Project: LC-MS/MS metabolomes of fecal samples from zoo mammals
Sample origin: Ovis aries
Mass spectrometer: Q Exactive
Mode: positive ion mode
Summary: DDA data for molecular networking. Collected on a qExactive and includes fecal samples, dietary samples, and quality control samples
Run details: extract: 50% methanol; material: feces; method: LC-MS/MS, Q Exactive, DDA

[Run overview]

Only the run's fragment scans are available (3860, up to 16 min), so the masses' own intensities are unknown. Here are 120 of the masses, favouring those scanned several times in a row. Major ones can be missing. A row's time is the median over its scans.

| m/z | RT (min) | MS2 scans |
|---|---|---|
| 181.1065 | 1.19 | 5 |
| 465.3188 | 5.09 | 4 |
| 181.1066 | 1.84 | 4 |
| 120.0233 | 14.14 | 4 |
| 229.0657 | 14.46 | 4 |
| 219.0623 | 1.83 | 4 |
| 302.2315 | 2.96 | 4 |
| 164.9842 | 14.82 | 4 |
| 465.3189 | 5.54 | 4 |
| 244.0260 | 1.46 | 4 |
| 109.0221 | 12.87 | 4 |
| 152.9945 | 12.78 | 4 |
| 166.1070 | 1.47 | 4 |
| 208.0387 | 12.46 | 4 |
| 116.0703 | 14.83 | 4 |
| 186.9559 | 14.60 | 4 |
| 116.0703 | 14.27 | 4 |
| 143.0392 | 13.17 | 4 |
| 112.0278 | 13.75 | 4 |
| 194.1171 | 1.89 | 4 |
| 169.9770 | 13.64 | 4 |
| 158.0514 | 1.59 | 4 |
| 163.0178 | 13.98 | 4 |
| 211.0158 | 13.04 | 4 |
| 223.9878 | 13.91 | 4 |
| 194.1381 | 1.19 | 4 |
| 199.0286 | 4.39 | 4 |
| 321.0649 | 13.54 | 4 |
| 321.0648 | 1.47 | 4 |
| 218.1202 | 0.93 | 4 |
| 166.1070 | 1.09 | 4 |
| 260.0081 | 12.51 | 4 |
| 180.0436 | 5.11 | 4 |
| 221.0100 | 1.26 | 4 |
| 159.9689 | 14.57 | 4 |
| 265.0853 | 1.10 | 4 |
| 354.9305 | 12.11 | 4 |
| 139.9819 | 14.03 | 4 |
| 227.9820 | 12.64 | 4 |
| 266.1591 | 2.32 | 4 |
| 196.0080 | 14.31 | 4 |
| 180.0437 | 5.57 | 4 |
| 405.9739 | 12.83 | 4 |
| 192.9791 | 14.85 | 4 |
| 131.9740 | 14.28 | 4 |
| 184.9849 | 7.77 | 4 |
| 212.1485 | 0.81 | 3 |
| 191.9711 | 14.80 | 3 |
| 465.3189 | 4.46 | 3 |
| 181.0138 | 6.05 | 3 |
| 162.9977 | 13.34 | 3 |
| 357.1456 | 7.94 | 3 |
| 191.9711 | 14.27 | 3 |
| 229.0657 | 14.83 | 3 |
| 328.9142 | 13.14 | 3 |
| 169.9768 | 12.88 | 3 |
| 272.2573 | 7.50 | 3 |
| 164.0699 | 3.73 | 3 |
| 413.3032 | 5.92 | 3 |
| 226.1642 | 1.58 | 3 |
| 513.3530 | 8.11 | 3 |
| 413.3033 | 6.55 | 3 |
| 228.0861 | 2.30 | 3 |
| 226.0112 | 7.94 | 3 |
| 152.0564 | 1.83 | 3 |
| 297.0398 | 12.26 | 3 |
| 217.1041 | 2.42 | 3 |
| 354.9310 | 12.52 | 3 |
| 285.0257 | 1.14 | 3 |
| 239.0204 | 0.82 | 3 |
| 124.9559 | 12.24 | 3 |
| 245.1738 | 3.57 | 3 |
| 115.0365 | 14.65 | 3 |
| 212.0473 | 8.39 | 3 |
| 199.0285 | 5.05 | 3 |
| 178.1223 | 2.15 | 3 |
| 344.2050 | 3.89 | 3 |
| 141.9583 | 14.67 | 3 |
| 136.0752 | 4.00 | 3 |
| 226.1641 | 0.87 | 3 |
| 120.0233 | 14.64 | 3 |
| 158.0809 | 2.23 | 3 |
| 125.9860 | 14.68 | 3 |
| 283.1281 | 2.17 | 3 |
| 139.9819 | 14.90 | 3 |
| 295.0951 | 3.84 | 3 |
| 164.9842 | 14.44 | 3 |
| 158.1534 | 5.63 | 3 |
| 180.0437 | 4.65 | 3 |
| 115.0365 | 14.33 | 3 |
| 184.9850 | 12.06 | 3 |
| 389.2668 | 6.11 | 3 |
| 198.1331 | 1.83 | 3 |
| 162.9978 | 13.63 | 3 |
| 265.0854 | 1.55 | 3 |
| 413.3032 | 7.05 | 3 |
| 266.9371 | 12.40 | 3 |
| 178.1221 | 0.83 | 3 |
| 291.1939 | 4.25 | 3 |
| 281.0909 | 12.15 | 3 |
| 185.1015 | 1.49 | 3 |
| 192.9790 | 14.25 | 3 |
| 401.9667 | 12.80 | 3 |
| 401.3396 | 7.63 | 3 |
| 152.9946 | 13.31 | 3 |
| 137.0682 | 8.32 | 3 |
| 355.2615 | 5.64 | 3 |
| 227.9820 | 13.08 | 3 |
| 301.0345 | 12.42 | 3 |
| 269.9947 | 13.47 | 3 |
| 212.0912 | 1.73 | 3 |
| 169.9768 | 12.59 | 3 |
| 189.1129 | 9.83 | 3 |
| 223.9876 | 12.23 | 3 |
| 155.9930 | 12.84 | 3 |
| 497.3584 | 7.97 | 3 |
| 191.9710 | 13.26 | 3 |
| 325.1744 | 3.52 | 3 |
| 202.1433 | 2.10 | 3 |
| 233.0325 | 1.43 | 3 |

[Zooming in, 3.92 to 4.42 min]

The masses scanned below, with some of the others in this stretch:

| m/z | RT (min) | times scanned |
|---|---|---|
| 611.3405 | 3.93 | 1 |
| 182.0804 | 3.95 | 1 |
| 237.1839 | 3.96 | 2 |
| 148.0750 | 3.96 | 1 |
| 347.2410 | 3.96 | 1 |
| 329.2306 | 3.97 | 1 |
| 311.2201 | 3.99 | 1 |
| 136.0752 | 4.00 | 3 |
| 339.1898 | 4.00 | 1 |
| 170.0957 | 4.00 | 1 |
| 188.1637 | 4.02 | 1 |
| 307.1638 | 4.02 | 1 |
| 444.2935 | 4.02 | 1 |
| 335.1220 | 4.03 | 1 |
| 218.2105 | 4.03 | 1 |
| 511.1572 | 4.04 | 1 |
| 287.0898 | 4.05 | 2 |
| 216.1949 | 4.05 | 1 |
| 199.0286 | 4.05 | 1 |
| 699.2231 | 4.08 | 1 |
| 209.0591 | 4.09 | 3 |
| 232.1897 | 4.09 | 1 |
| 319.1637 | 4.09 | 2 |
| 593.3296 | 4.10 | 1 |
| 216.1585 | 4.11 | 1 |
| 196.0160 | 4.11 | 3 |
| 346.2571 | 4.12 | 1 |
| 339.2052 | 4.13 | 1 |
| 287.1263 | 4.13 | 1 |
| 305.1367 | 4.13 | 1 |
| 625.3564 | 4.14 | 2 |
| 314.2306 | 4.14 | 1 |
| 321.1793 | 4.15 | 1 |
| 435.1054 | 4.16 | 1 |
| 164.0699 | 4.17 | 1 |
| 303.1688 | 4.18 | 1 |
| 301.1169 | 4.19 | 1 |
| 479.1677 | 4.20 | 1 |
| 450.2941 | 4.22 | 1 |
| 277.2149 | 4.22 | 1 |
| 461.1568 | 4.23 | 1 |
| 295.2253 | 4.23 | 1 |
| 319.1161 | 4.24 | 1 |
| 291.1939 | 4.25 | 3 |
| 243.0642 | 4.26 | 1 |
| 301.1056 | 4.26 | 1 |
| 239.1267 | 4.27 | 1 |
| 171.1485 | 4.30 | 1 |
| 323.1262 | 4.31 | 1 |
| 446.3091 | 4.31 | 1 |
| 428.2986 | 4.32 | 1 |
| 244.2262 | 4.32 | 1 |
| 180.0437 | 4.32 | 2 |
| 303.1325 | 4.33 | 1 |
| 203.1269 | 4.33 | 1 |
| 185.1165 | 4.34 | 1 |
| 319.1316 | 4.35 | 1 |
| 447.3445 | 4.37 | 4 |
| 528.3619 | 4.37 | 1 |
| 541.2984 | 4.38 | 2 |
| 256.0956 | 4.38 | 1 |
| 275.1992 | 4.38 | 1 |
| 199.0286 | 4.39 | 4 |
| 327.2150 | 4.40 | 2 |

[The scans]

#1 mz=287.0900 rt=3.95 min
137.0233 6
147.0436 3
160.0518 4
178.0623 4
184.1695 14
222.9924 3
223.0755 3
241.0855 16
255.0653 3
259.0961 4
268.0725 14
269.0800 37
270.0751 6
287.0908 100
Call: Likely formula C16H14O5 ([M+H]+, ion C16H15O5+). Estimated probability 0.85.
Candidates for C16H14O5 [M+H]+, with the chance of each: Brazilin, Oc1ccc2c(c1)OCC1(O)Cc3cc(O)c(O)cc3C21, p=0.17; other, p=0.83
Peak formulas, by exact mass: 287.0908 precursor; 269.0800 C16H13O4+ (H2O lost); 268.0725 C16H12O4+•; 259.0961 C15H15O4+ (CO lost); 255.0653 C15H11O4+ (CH4O lost); 241.0855 C15H13O3+ (CH2O2 lost); 223.0755 C15H11O2+ (CH2O2 + H2O lost); 178.0623 C10H10O3+•; 160.0518 C10H8O2+•; 147.0436 C9H7O2+; 137.0233 C7H5O3+

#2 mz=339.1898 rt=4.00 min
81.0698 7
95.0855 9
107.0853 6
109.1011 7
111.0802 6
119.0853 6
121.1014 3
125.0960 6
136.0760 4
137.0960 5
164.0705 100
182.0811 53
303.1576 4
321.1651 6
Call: Best ion formula, uncertain: C17H27N2O5+. Estimated probability 0.51.
Peak formulas, by exact mass: 182.0811 C9H12NO3+; 164.0705 C9H10NO2+; 137.0960 C9H13O+; 136.0760 C8H10NO+; 125.0960 C8H13O+; 119.0853 C9H11+; 111.0802 C7H11O+; 109.1011 C8H13+; 107.0853 C8H11+; 95.0855 C7H11+; 81.0698 C6H9+

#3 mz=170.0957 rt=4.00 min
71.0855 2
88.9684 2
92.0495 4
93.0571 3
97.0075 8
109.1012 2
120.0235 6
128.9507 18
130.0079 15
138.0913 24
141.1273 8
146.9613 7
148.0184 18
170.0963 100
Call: Best ion formula, uncertain: C12H12N+.

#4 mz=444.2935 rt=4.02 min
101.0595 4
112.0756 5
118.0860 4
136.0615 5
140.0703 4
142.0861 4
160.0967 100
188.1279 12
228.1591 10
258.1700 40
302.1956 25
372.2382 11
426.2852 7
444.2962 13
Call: Best ion formula, uncertain: C23H42NO7+. Estimated probability 0.82.
Peak formulas, by exact mass: 444.2962 precursor; 426.2852 C23H40NO6+ (H2O lost); 372.2382 C19H34NO6+ (C4H8O lost); 302.1956 C15H28NO5+; 258.1700 C13H24NO4+; 228.1591 C12H22NO3+; 188.1279 C9H18NO3+; 160.0967 C7H14NO3+; 142.0861 C7H12NO2+; 140.0703 C7H10NO2+; 118.0860 C5H12NO2+; 112.0756 C6H10NO+; 101.0595 C5H9O2+

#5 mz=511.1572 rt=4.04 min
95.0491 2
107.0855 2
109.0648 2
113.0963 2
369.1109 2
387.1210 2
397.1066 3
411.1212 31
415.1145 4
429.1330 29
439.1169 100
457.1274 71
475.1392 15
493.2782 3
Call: Best ion formula, uncertain: C27H27O10+. Estimated probability 0.57.
Peak formulas, by exact mass: 475.1392 C27H23O8+ (2 H2O lost); 457.1274 C27H21O7+ (3 H2O lost); 439.1169 C27H19O6+; 429.1330 C26H21O6+; 411.1212 C26H19O5+

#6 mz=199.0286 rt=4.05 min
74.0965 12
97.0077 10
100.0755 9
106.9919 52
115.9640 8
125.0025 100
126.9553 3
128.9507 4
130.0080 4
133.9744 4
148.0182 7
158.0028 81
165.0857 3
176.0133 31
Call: Unassigned.

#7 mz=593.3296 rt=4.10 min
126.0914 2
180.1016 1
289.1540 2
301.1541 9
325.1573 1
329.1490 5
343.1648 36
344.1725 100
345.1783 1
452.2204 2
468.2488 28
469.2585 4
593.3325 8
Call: Likely formula C33H44N4O6 ([M+H]+, ion C33H45N4O6+). Estimated probability 0.72. Likely class: Tetrapyrroles and derivatives.
Candidates for C33H44N4O6 [M+H]+, with the chance of each: CCC1=C(C)C(Cc2[nH]c(C=C3N=C(CC4NC(=O)C(C)C4CC)C(C)=C3CCC(=O)O)c(CCC(=O)O)c2C)NC1=O (in silico), p=0.16; other, p=0.84
Peak formulas, by exact mass: 593.3325 precursor; 469.2585 C28H37O6+; 468.2488 C26H34N3O5+; 344.1725 C19H24N2O4+•; 343.1648 C19H23N2O4+; 329.1490 C18H21N2O4+; 301.1541 C17H21N2O3+

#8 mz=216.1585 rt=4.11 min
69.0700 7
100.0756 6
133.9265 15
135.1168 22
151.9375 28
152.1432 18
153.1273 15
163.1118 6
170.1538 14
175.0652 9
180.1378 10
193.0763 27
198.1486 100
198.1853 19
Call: Likely formula C11H21NO3 ([M+H]+, ion C11H22NO3+). Estimated probability 0.88.
Peak formulas, by exact mass: 198.1486 C11H20NO2+ (H2O lost); 180.1378 C11H18NO+ (2 H2O lost); 170.1538 C10H20NO+ (CH2O2 lost); 163.1118 C11H15O+ (2 H2O + NH3 lost); 153.1273 C10H17O+ (CH5NO2 lost); 152.1432 C10H18N+ (CH2O2 + H2O lost); 135.1168 C10H15+; 100.0756 C5H10NO+; 69.0700 C5H9+

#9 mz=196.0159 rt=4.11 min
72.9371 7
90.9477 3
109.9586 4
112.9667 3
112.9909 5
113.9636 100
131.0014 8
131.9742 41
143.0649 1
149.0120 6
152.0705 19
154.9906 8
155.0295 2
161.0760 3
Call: Reads as iron adduct ion (FeC6H10N3O+). Estimated probability 0.86.

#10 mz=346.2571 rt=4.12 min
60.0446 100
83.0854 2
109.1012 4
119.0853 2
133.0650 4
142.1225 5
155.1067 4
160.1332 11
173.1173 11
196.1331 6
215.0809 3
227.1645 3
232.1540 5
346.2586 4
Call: Likely formula C18H35NO5 ([M+H]+, ion C18H36NO5+). This scan alone may not settle the call. Estimated probability 0.83.
Candidates for C18H35NO5 [M+H]+, with the chance of each: Broussonetine D, O=C(CCCCO)CCCCCCCCC1NC(CO)C(O)C1O, p=0.25; OCCCC(O)CCCCCC=CCCC1NC(CO)C(O)C1O (in silico), p=0.05; other, p=0.70
Peak formulas, by exact mass: 346.2586 precursor; 232.1540 C11H22NO4+; 173.1173 C9H17O3+; 160.1332 C8H18NO2+; 155.1067 C9H15O2+; 142.1225 C8H16NO+; 60.0446 C2H6NO+

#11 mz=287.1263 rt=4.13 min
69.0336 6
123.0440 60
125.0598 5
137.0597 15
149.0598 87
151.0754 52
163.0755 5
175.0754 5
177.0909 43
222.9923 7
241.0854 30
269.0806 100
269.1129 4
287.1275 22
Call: Likely formula C17H18O4 ([M+H]+, ion C17H19O4+). Estimated probability 0.92.
Candidates for C17H18O4 [M+H]+, with the chance of each: 3-(2,4-dimethoxyphenyl)chroman-7-ol, COc1ccc(C2COc3cc(O)ccc3C2)c(OC)c1, p=0.19; Oc1ccc(CCCc2ccc3c(c2)OCCO3)c(O)c1 (in silico), p=0.04; 3-(3,4-dimethoxyphenyl)-3,4-dihydro-2H-1-benzopyran-7-ol, COc1ccc(C2COc3cc(O)ccc3C2)cc1OC, p=0.04; other, p=0.73
Peak formulas, by exact mass: 287.1275 precursor; 241.0854 C15H13O3+ (C2H6O lost); 177.0909 C11H13O2+; 175.0754 C11H11O2+; 163.0755 C10H11O2+; 151.0754 C9H11O2+; 149.0598 C9H9O2+; 137.0597 C8H9O2+; 125.0598 C7H9O2+; 123.0440 C7H7O2+; 69.0336 C4H5O+

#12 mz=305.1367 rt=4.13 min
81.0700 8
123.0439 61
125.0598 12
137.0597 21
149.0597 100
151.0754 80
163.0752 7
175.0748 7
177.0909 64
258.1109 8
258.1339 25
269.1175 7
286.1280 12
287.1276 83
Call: Composition C17H21O5+; not identified further. Estimated probability 0.99.
Peak formulas, by exact mass: 287.1276 C17H19O4+ (H2O lost); 269.1175 C17H17O3+ (2 H2O lost); 177.0909 C11H13O2+; 175.0748 C11H11O2+; 163.0752 C10H11O2+; 151.0754 C9H11O2+; 149.0597 C9H9O2+; 137.0597 C8H9O2+; 125.0598 C7H9O2+; 123.0439 C7H7O2+; 81.0700 C6H9+

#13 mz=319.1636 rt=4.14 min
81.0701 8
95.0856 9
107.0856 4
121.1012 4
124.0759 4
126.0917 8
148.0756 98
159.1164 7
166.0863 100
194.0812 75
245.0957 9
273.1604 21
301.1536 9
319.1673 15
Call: Likely formula C17H22N2O4 ([M+H]+, ion C17H23N2O4+). Estimated probability 0.92.
Peak formulas, by exact mass: 319.1673 precursor; 301.1536 C17H21N2O3+ (H2O lost); 273.1604 C16H21N2O2+ (CH2O2 lost); 194.0812 C10H12NO3+; 166.0863 C9H12NO2+; 159.1164 C12H15+; 148.0756 C9H10NO+; 126.0917 C7H12NO+; 124.0759 C7H10NO+; 121.1012 C9H13+; 107.0856 C8H11+; 95.0856 C7H11+; 81.0701 C6H9+

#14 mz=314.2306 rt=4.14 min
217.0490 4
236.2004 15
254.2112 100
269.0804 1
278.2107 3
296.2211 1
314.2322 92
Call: Best ion formula, uncertain: C17H32NO4+. Estimated probability 0.89.
Peak formulas, by exact mass: 314.2322 precursor; 254.2112 C15H28NO2+ (C2H4O2 lost); 236.2004 C15H26NO+ (C2H6O3 lost)

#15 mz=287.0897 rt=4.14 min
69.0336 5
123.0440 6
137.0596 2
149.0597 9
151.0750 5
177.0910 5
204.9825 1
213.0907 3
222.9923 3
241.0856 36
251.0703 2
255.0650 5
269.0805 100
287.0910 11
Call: Likely formula C16H14O5 ([M+H]+, ion C16H15O5+). Estimated probability 0.94.
Candidates for C16H14O5 [M+H]+, with the chance of each: 6alpha-Hydroxymedicarpin, COc1ccc2c(c1)OC1c3ccc(O)cc3OCC21O, p=0.09; Phyllodulcin, COc1ccc(C2Cc3cccc(O)c3C(=O)O2)cc1O, p=0.06; Vestitone, COc1ccc(C2COc3cc(O)ccc3C2=O)c(O)c1, p=0.03; other, p=0.82
Peak formulas, by exact mass: 287.0910 precursor; 269.0805 C16H13O4+ (H2O lost); 255.0650 C15H11O4+ (CH4O lost); 241.0856 C15H13O3+ (CH2O2 lost); 151.0750 C9H11O2+; 149.0597 C9H9O2+; 123.0440 C7H7O2+; 69.0336 C4H5O+

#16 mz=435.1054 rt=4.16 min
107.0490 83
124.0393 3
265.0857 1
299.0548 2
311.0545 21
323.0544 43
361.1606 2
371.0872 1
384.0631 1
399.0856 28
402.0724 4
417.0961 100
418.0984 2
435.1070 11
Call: Likely formula C24H18O8 ([M+H]+, ion C24H19O8+). Estimated probability 0.78.
Peak formulas, by exact mass: 435.1070 precursor; 417.0961 C24H17O7+ (H2O lost); 399.0856 C24H15O6+ (2 H2O lost); 323.0544 C18H11O6+; 311.0545 C17H11O6+; 107.0490 C7H7O+

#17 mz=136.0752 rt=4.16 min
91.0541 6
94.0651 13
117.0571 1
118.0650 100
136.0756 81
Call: Composition C8H10NO+; not identified further. Estimated probability 1.00.
Peak formulas, by exact mass: 136.0756 precursor; 118.0650 C8H8N+ (H2O lost); 94.0651 C6H8N+ (C2H2O lost); 91.0541 C7H7+ (CH3NO lost)

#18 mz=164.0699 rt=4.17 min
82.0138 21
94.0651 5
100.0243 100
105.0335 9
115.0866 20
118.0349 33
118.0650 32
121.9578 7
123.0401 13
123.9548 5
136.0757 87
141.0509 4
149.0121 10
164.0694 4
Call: Composition C9H10NO2+; not identified further. This scan alone may not settle the call. Some main peaks are unassigned, so the spectrum may be mixed.

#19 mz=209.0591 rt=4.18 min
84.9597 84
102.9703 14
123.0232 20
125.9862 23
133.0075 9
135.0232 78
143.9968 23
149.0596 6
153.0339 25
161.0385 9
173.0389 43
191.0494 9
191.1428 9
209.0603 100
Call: Neutral losses: H2O to 191.0494, 2 H2O to 173.0389.

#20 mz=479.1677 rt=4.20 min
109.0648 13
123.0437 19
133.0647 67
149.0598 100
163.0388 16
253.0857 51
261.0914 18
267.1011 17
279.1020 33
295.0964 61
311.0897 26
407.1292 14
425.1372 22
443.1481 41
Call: Likely formula C27H26O8 ([M+H]+, ion C27H27O8+). Estimated probability 0.85.
Peak formulas, by exact mass: 443.1481 C27H23O6+ (2 H2O lost); 425.1372 C27H21O5+ (3 H2O lost); 407.1292 C27H19O4+; 295.0964 C18H15O4+; 279.1020 C18H15O3+; 267.1011 C17H15O3+; 261.0914 C18H13O2+; 253.0857 C16H13O3+; 163.0388 C9H7O3+; 149.0598 C9H9O2+; 133.0647 C9H9O+; 123.0437 C7H7O2+; 109.0648 C7H9O+

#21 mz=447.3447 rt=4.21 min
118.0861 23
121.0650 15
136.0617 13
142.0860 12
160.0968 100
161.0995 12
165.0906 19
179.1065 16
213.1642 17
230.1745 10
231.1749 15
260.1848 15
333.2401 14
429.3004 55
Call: Best ion formula, uncertain: C28H47O4+. This scan alone may not settle the call. Some main peaks are unassigned, so the spectrum may be mixed.

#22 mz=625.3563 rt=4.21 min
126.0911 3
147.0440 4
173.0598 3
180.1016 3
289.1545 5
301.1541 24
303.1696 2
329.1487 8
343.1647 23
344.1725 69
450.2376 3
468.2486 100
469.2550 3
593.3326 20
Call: Likely formula C34H48N4O7 ([M+H]+, ion C34H49N4O7+). Estimated probability 0.97. Likely class: Tetrapyrroles and derivatives.
Peak formulas, by exact mass: 593.3326 C33H45N4O6+ (CH4O lost); 468.2486 C26H34N3O5+; 344.1725 C19H24N2O4+•; 343.1647 C19H23N2O4+; 329.1487 C18H21N2O4+; 301.1541 C17H21N2O3+; 289.1545 C16H21N2O3+

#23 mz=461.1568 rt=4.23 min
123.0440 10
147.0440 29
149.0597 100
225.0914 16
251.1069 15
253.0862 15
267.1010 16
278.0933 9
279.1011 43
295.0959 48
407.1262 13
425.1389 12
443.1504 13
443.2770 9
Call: Composition C27H25O7+; not identified further. Estimated probability 0.95.
Peak formulas, by exact mass: 443.1504 C27H23O6+ (H2O lost); 425.1389 C27H21O5+ (2 H2O lost); 407.1262 C27H19O4+ (3 H2O lost); 295.0959 C18H15O4+; 279.1011 C18H15O3+; 267.1010 C17H15O3+; 253.0862 C16H13O3+; 251.1069 C17H15O2+; 225.0914 C15H13O2+; 149.0597 C9H9O2+; 147.0440 C9H7O2+; 123.0440 C7H7O2+

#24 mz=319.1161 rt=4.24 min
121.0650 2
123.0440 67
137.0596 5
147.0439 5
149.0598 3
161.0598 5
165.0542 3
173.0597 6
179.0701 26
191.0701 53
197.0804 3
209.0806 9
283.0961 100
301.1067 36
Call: Likely formula C17H18O6 ([M+H]+, ion C17H19O6+). Estimated probability 0.96. Likely class: Linear 1,3-diarylpropanoids.
Peak formulas, by exact mass: 301.1067 C17H17O5+ (H2O lost); 283.0961 C17H15O4+ (2 H2O lost); 209.0806 C11H13O4+; 191.0701 C11H11O3+; 179.0701 C10H11O3+; 173.0597 C11H9O2+; 161.0598 C10H9O2+; 147.0439 C9H7O2+; 137.0596 C8H9O2+; 123.0440 C7H7O2+

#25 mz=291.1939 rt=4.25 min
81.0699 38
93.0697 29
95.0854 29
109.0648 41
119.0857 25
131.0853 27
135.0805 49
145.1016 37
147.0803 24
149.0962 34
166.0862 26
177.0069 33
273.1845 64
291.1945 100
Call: Composition C18H27O3+; not identified further. Estimated probability 1.00.
Peak formulas, by exact mass: 291.1945 precursor; 273.1845 C18H25O2+ (H2O lost); 149.0962 C10H13O+; 147.0803 C10H11O+; 145.1016 C11H13+; 135.0805 C9H11O+; 131.0853 C10H11+; 119.0857 C9H11+; 109.0648 C7H9O+; 95.0854 C7H11+; 93.0697 C7H9+; 81.0699 C6H9+

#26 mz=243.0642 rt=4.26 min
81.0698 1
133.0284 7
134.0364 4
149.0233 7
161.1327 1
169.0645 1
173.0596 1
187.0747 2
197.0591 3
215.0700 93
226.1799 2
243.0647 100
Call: Likely formula C14H10O4 ([M+H]+, ion C14H11O4+). Estimated probability 0.83.
Candidates for C14H10O4 [M+H]+, with the chance of each: Moracin M, Oc1cc(O)cc(-c2cc3ccc(O)cc3o2)c1, p=0.38; piceatannolquinone, O=C1C=CC(C=Cc2cc(O)cc(O)c2)=CC1=O, p=0.10; other, p=0.52
Peak formulas, by exact mass: 243.0647 precursor; 215.0700 C13H11O3+ (CO lost); 149.0233 C8H5O3+ (C6H6O lost); 133.0284 C8H5O2+

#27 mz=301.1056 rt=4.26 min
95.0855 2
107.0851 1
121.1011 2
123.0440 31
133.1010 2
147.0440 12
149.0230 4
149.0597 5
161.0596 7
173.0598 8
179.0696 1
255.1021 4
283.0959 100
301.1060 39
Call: Elutes with scan 24, and the two masses fit one molecule, C17H18O6, as [M+H]+ there and [M+H-H2O]+ here. The ion is then C17H17O5+.
Peak formulas, by exact mass: 301.1060 precursor; 283.0959 C17H15O4+ (H2O lost); 173.0598 C11H9O2+; 161.0596 C10H9O2+; 149.0597 C9H9O2+; 147.0440 C9H7O2+; 123.0440 C7H7O2+

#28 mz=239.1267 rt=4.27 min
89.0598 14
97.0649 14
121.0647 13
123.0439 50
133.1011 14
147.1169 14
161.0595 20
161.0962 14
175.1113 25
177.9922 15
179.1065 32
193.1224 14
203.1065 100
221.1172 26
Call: Likely formula C13H18O4 ([M+H]+, ion C13H19O4+). Estimated probability 0.78.
Peak formulas, by exact mass: 221.1172 C13H17O3+ (H2O lost); 203.1065 C13H15O2+ (2 H2O lost); 193.1224 C12H17O2+ (CH2O2 lost); 179.1065 C11H15O2+ (C2H4O2 lost); 175.1113 C12H15O+ (CH2O2 + H2O lost); 161.0962 C11H13O+ (C2H6O3 lost); 161.0595 C10H9O2+; 147.1169 C11H15+ (C2H4O4 lost); 133.1011 C10H13+; 123.0439 C7H7O2+; 121.0647 C8H9O+; 97.0649 C6H9O+; 89.0598 C4H9O2+

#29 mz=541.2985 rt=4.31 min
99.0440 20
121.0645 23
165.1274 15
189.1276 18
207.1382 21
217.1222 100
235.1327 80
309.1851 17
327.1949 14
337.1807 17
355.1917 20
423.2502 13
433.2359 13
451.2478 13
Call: Best ion formula, uncertain: C28H45O10+. Estimated probability 0.63.
Peak formulas, by exact mass: 451.2478 C28H35O5+; 235.1327 C14H19O3+; 217.1222 C14H17O2+; 207.1382 C13H19O2+; 189.1276 C13H17O+; 165.1274 C11H17O+; 121.0645 C8H9O+; 99.0440 C5H7O2+

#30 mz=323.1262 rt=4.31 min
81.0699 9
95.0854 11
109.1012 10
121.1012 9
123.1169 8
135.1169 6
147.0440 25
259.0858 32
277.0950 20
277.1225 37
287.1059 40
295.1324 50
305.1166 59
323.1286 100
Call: Composition C20H19O4+; not identified further. Estimated probability 1.00.
Peak formulas, by exact mass: 323.1286 precursor; 305.1166 C20H17O3+ (H2O lost); 295.1324 C19H19O3+ (CO lost); 287.1059 C20H15O2+ (2 H2O lost); 277.1225 C19H17O2+ (CH2O2 lost); 147.0440 C9H7O2+; 121.1012 C9H13+; 109.1012 C8H13+; 95.0854 C7H11+; 81.0699 C6H9+

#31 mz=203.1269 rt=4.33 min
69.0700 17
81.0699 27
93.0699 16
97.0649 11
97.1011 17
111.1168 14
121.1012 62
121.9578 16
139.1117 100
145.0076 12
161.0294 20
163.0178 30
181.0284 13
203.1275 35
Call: Likely formula C10H18O4 ([M+H]+, ion C10H19O4+). Estimated probability 0.95. Likely class: Fatty Acyls.
Candidates for C10H18O4 [M+H]+, with the chance of each: Sebacic acid, O=C(O)CCCCCCCCC(=O)O, p=0.50; other, p=0.50
Peak formulas, by exact mass: 203.1275 precursor; 139.1117 C9H15O+ (CH2O2 + H2O lost); 121.1012 C9H13+; 111.1168 C8H15+ (C2H4O4 lost); 97.1011 C7H13+; 97.0649 C6H9O+; 93.0699 C7H9+; 81.0699 C6H9+; 69.0700 C5H9+

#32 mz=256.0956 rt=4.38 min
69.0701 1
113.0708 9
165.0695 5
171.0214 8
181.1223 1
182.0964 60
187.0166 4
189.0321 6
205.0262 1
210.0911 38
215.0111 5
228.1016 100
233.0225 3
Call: Likely formula C15H13NO3 ([M+H]+, ion C15H14NO3+). Estimated probability 0.79.
Candidates for C15H13NO3 [M+H]+, with the chance of each: O=Cc1ccc2n1C(Cc1ccccc1)C(=O)OC2, p=0.31; other, p=0.69
Peak formulas, by exact mass: 228.1016 C14H14NO2+ (CO lost); 210.0911 C14H12NO+ (CH2O2 lost); 182.0964 C13H12N+ (C2H2O3 lost); 165.0695 C13H9+ (C2H5NO3 lost)

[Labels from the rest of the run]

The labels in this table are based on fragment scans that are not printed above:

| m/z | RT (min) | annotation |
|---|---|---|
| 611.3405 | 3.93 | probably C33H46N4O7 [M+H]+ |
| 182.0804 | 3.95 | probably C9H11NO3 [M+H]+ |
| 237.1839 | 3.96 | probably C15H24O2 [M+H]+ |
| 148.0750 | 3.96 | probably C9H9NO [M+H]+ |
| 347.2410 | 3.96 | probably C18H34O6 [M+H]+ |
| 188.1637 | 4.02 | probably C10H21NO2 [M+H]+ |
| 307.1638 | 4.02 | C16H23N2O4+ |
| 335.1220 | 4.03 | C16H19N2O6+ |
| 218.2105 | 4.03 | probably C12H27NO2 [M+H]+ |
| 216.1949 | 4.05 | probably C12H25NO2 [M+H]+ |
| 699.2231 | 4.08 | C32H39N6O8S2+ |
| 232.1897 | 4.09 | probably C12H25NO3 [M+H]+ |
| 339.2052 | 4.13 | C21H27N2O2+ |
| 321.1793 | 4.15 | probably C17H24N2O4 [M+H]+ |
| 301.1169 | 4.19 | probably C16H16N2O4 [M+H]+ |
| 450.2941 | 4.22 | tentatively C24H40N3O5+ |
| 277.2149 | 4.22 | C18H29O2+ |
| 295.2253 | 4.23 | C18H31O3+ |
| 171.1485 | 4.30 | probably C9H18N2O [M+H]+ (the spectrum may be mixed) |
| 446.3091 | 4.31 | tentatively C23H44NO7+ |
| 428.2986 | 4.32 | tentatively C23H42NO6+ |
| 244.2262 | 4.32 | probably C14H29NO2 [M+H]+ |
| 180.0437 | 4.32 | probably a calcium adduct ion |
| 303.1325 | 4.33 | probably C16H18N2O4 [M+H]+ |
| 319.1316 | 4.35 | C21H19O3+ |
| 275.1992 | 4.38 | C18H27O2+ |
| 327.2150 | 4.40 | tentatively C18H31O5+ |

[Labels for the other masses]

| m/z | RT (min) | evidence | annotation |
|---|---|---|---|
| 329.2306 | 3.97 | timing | probably [M+H-H2O]+ of the molecule that gives 347.2410 (C18H34O6) |
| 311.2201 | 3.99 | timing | probably [M+H-2H2O]+ of the molecule that gives 347.2410 (C18H34O6) |
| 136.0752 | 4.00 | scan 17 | C8H10NO+ |
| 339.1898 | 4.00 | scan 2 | tentatively C17H27N2O5+ |
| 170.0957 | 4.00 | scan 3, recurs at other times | tentatively C12H12N+ (perhaps background, or a peak's tail) |
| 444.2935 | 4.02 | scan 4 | tentatively C23H42NO7+ |
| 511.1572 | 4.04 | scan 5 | tentatively C27H27O10+ |
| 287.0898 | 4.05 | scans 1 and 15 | probably C16H14O5 [M+H]+ |
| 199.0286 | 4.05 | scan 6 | no label |
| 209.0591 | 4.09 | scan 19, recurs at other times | no label (perhaps background, or a peak's tail) |
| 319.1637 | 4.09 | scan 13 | probably C17H22N2O4 [M+H]+ |
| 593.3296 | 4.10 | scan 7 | probably C33H44N4O6 [M+H]+ |
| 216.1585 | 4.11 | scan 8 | probably C11H21NO3 [M+H]+ |
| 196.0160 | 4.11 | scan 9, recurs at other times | probably an iron adduct ion (perhaps background, or a peak's tail) |
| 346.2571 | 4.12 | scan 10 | probably C18H35NO5 [M+H]+ |
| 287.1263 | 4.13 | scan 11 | probably C17H18O4 [M+H]+ |
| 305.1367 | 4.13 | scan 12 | C17H21O5+ |
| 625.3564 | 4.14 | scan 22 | probably C34H48N4O7 [M+H]+ |
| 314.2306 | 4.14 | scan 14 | tentatively C17H32NO4+ |
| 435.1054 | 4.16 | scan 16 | probably C24H18O8 [M+H]+ |
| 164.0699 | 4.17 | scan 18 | probably C9H10NO2+ (the spectrum may be mixed) |
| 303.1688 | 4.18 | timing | probably [M+H-H2O]+ of the molecule that gives 321.1793 (C17H24N2O4) |
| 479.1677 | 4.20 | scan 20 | probably C27H26O8 [M+H]+ |
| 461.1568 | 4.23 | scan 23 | C27H25O7+ |
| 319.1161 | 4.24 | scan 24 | probably C17H18O6 [M+H]+ |
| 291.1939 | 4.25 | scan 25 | C18H27O3+ |
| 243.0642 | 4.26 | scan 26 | probably C14H10O4 [M+H]+ |
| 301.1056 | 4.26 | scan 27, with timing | probably [M+H-H2O]+ of the molecule that gives 319.1161 (C17H18O6) |
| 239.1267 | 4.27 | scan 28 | probably C13H18O4 [M+H]+ |
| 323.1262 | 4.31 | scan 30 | C20H19O4+ |
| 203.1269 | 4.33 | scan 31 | probably C10H18O4 [M+H]+ |
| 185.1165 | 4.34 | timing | probably [M+H-H2O]+ of the molecule that gives 203.1269 (C10H18O4) |
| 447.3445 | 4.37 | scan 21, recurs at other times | tentatively C28H47O4+ (the spectrum may be mixed) (perhaps background, or a peak's tail) |
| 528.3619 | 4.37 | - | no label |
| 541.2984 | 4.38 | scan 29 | tentatively C28H45O10+ |
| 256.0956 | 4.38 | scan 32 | probably C15H13NO3 [M+H]+ |
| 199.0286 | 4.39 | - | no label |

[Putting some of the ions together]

- At 3.96 min, 3 masses probably come from one molecule, C18H34O6: 347.2410 [M+H]+, 329.2306 [M+H-H2O]+ and 311.2201 [M+H-2H2O]+.
- At 4.15 min, 2 masses probably come from one molecule, C17H24N2O4: 321.1793 [M+H]+ and 303.1688 [M+H-H2O]+.
- At 4.24 min, 2 masses probably come from one molecule, C17H18O6: 319.1161 [M+H]+ and 301.1056 [M+H-H2O]+.
- At 4.33 min, 2 masses probably come from one molecule, C10H18O4: 203.1269 [M+H]+ and 185.1165 [M+H-H2O]+.